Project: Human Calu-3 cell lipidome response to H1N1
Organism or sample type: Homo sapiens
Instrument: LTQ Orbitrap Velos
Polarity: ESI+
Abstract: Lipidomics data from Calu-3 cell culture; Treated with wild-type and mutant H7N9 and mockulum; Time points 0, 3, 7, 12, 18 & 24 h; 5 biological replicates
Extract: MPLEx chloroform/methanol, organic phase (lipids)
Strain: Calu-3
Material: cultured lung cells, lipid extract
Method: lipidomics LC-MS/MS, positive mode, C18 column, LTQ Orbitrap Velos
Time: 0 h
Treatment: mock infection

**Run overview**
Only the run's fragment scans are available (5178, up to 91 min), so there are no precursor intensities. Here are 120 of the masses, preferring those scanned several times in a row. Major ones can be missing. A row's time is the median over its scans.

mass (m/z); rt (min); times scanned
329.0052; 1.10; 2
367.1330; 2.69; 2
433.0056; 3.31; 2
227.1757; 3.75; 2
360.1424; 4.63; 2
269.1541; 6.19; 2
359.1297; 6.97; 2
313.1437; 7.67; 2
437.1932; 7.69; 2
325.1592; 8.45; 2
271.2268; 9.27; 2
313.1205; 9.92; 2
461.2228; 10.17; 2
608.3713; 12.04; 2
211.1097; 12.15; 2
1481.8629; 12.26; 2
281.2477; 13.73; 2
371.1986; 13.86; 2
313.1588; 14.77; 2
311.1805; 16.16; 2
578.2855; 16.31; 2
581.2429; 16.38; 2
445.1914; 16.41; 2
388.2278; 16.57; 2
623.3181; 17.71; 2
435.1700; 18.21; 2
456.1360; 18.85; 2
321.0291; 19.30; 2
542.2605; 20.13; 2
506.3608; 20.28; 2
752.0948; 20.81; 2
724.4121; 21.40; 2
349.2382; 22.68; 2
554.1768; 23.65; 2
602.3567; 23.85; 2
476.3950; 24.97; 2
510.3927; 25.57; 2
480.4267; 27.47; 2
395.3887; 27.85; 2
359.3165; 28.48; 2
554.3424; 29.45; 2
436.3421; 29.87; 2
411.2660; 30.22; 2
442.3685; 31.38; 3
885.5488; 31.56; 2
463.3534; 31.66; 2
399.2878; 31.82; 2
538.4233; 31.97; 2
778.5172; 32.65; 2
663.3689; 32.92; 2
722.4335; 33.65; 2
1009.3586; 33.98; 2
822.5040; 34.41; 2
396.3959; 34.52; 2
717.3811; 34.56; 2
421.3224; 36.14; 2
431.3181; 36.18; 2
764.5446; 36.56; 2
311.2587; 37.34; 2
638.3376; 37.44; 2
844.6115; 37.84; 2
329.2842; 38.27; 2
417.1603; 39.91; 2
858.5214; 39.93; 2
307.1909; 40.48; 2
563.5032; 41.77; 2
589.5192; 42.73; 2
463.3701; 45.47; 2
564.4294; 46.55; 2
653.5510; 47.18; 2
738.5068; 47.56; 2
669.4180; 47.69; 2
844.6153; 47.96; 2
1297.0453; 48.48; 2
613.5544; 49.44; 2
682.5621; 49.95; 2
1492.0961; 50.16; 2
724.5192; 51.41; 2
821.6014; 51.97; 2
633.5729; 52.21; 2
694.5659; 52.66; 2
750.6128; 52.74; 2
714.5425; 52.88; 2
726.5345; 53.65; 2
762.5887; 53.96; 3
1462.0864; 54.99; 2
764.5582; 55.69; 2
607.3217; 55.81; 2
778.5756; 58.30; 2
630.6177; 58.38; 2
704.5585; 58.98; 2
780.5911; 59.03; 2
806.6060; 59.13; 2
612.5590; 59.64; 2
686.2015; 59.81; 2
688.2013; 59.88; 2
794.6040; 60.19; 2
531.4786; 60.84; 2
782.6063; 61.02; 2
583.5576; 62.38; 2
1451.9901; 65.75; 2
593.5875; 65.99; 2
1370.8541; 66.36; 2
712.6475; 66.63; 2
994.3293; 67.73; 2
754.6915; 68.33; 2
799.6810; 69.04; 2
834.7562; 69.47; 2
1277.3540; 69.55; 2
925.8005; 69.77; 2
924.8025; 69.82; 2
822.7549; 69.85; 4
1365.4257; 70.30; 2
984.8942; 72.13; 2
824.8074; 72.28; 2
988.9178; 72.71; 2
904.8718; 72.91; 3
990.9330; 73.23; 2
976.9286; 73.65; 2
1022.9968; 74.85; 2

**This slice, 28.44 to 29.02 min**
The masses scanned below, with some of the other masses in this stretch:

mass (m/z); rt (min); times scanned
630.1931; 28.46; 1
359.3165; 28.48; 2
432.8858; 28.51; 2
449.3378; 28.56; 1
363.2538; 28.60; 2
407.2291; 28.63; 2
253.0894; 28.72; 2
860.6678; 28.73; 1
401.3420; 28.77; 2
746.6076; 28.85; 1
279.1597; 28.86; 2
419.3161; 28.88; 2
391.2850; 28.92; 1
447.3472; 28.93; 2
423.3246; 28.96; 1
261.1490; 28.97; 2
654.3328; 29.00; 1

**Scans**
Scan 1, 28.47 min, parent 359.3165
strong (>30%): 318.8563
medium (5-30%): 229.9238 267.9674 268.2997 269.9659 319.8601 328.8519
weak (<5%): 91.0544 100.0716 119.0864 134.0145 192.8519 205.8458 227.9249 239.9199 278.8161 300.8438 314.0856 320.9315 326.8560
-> Tentative composition C21H43O4+. This scan alone may not settle the call. Much of the strong signal is not assigned to this ion.

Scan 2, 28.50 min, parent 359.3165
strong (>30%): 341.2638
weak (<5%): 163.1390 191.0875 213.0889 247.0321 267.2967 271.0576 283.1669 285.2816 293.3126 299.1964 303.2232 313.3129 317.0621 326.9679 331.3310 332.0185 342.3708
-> Tentative composition C21H43O4+. This scan alone may not settle the call.

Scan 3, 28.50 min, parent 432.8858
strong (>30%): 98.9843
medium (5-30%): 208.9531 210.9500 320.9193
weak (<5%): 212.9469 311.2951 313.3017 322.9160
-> Reads as inorganic or metal-containing ion.

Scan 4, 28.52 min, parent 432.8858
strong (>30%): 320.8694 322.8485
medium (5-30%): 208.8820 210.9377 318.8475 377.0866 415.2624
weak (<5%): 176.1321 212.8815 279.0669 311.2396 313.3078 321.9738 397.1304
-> Reads as inorganic or metal-containing ion.

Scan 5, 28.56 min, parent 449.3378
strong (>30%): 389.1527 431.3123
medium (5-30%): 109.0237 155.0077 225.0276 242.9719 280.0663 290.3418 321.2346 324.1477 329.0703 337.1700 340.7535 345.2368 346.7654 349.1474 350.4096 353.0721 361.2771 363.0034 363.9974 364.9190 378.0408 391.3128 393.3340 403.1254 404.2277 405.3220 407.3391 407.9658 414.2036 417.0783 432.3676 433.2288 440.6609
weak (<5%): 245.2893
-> Tentative composition C26H45N2O4+. This scan alone may not settle the call.

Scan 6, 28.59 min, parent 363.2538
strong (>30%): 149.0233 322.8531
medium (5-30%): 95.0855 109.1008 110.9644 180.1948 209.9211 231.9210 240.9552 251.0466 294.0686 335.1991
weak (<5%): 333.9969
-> [M+H]+ of C22H34O4; a weak lead is Diheptyl phthalate, CCCCCCCOC(=O)c1ccccc1C(=O)OCCCCCCC or something close to it. This scan alone may not settle the call.
Chance of each structure for C22H34O4 [M+H]+: Diheptyl phthalate, CCCCCCCOC(=O)c1ccccc1C(=O)OCCCCCCC 0.18; Diisoheptyl phthalate, CC(C)CCCCOC(=O)c1ccccc1C(=O)OCCCCC(C)C 0.06; 2-tetradecoxycarbonylbenzoic acid, CCCCCCCCCCCCCCOC(=O)c1ccccc1C(=O)O 0.03; diheptan-3-yl benzene-1,2-dicarboxylate, CCCCC(CC)OC(=O)c1ccccc1C(=O)OC(CC)CCCC 0.03; 2-(12-methyltridecoxycarbonyl)benzoic acid, CC(C)CCCCCCCCCCCOC(=O)c1ccccc1C(=O)O 0.03; something else 0.67
Fragment ions: m/z 95.0855 C7H11+; m/z 109.1008 C8H13+; m/z 149.0233 C8H5O3+

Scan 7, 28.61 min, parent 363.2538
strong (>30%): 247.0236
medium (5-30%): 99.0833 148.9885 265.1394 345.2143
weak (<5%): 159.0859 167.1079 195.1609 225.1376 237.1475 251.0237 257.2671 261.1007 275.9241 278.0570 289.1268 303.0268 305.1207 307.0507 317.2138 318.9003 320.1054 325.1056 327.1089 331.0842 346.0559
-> Ion formula C22H35O4+; adduct and structure open. This scan alone may not settle the call. Much of the strong signal is not assigned to this ion.

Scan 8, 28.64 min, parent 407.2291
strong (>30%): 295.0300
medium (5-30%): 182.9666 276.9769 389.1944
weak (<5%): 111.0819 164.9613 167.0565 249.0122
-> Ion formula C20H39O4S2+; adduct and structure open. This scan alone may not settle the call. Much of the strong signal is not assigned to this ion.

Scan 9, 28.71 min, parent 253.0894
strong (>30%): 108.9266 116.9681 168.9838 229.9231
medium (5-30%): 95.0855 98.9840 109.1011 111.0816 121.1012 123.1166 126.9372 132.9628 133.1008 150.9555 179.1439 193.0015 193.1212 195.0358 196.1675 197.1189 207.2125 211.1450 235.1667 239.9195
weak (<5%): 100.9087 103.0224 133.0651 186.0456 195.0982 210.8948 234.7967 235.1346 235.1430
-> Small ions: 133.1008 C10H13+, 123.1166 C9H15+, 121.1012 C9H13+, 109.1011 C8H13+, 95.0855 C7H11+. No formula scored well. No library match.

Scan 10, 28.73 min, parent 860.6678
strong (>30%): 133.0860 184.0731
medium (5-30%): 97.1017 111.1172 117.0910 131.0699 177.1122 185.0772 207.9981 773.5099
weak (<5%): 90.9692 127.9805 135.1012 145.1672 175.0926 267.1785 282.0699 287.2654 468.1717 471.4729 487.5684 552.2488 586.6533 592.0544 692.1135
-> Small ions: 133.0860 C6H13O3+, 117.0910 C6H13O2+, 111.1172 C8H15+, 97.1017 C7H13+. Possible markers: 133.0860 (polyethylene glycol unit). No formula scored well. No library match.

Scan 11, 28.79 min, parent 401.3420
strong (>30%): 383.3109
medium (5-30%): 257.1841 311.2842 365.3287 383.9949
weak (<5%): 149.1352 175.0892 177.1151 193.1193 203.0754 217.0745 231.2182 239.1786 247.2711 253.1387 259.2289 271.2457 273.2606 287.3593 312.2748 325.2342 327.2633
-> Ion formula C27H45O2+; adduct and structure open. This scan alone may not settle the call. Much of the strong signal is not assigned to this ion.

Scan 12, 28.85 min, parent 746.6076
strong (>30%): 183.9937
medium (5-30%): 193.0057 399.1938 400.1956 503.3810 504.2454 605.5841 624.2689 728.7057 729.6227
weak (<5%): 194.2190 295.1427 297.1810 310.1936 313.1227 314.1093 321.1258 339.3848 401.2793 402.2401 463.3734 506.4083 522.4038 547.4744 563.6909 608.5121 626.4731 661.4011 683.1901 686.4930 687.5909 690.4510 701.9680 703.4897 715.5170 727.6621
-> Tentative composition C42H85NO7P+.

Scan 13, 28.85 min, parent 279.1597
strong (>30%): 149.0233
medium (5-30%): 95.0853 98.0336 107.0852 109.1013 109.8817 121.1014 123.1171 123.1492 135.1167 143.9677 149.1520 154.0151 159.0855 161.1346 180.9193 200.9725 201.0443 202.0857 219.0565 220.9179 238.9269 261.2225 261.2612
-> Ion C16H23O4+, likely [M+H]+ of C16H22O4; structure open.
Chance of each structure for C16H22O4 [M+H]+: Dibutyl phthalate, CCCCOC(=O)c1ccccc1C(=O)OCCCC 0.09; Diisobutyl phthalate, CC(C)COC(=O)c1ccccc1C(=O)OCC(C)C 0.03; something else 0.88
Fragment ions: m/z 95.0853 C7H11+ (C9H12O4 lost); m/z 107.0852 C8H11+ (C8H12O4 lost); m/z 109.1013 C8H13+ (C8H10O4 lost); m/z 121.1014 C9H13+ (C7H10O4 lost); m/z 123.1171 C9H15+ (C7H8O4 lost); m/z 135.1167 C10H15+ (C6H8O4 lost); m/z 149.0233 C8H5O3+ (C8H18O lost)

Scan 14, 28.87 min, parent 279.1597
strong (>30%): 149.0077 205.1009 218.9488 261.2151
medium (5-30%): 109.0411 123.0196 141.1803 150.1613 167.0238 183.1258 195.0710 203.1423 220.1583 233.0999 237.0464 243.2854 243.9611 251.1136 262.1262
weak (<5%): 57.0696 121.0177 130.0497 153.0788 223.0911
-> Ion formula C16H23O4+; adduct and structure open. This scan alone may not settle the call. Much of the strong signal is not assigned to this ion.

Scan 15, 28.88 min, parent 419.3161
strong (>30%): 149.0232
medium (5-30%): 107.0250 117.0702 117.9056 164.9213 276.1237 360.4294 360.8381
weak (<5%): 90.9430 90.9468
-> Ion formula C26H43O4+; adduct and structure open. Likely class: Benzene and substituted derivatives. This scan alone may not settle the call.
Chance of each structure for C26H42O4 [M+H]+: Diisononyl phthalate, CC(C)CCCCCCOC(=O)c1ccccc1C(=O)OCCCCCCC(C)C 0.21; Octyl decyl phthalate, CCCCCCCCCCOC(=O)c1ccccc1C(=O)OCCCCCCCC 0.04; Dinonyl phthalate, CCCCCCCCCOC(=O)c1ccccc1C(=O)OCCCCCCCCC 0.03; Di(2-nonyl) phthalate, CCCCCCCC(C)OC(=O)c1ccccc1C(=O)OC(C)CCCCCCC 0.03; something else 0.69
Fragment ions: m/z 117.0702 C9H9+; m/z 149.0232 C8H5O3+

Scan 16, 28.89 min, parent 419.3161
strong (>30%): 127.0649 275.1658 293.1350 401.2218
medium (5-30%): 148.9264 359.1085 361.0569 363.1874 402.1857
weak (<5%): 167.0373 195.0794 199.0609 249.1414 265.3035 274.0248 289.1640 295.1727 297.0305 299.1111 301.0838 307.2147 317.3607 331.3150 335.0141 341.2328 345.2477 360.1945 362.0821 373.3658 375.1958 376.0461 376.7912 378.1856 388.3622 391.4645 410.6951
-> Tentative composition C26H43O4+. Much of the strong signal is not assigned to this ion.

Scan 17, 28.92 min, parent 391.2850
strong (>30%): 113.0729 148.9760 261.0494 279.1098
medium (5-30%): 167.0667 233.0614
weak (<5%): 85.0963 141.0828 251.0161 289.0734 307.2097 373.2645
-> Tentative composition C24H39O4+. This scan alone may not settle the call. Much of the strong signal is not assigned to this ion.

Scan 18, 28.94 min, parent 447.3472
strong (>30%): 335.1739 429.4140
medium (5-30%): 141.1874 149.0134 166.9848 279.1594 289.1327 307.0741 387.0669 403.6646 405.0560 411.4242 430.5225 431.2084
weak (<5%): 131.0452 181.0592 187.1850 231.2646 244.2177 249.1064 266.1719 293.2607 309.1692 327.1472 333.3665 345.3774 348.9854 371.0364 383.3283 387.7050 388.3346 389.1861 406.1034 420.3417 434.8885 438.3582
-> Tentative composition C28H47O4+. Much of the strong signal is not assigned to this ion.

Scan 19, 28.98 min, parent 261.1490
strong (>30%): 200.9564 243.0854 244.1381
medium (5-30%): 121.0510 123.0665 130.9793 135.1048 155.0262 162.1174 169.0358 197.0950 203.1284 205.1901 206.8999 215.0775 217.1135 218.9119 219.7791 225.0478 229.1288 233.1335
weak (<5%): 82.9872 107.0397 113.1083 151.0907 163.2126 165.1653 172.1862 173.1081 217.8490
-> No formula scored well. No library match.

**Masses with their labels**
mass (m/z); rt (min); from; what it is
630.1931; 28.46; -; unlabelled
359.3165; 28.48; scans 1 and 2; tentatively C21H43O4+ (the spectrum may be mixed)
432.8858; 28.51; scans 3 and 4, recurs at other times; probably an inorganic or metal-containing ion (perhaps background, or a peak's tail)
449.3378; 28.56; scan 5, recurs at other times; tentatively C26H45N2O4+ (perhaps background, or a peak's tail)
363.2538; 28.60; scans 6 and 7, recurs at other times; tentatively Diheptyl phthalate or an isomer, C22H34O4 [M+H]+, usually a lab contaminant (perhaps background, or a peak's tail)
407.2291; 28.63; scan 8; probably C20H39O4S2+ (the spectrum may be mixed)
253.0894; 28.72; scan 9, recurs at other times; unlabelled (perhaps background, or a peak's tail)
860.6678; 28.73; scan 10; unlabelled
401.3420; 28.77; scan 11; probably C27H45O2+ (the spectrum may be mixed)
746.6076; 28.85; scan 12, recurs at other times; tentatively C42H85NO7P+ (perhaps background, or a peak's tail)
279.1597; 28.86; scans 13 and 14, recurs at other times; probably C16H22O4 [M+H]+ (perhaps background, or a peak's tail)
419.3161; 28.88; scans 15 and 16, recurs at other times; probably C26H43O4+ (perhaps background, or a peak's tail)
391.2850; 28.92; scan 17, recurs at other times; tentatively C24H39O4+ (the spectrum may be mixed) (perhaps background, or a peak's tail)
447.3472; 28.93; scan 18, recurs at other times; tentatively C28H47O4+ (the spectrum may be mixed) (perhaps background, or a peak's tail)
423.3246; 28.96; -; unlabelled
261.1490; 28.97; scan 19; unlabelled
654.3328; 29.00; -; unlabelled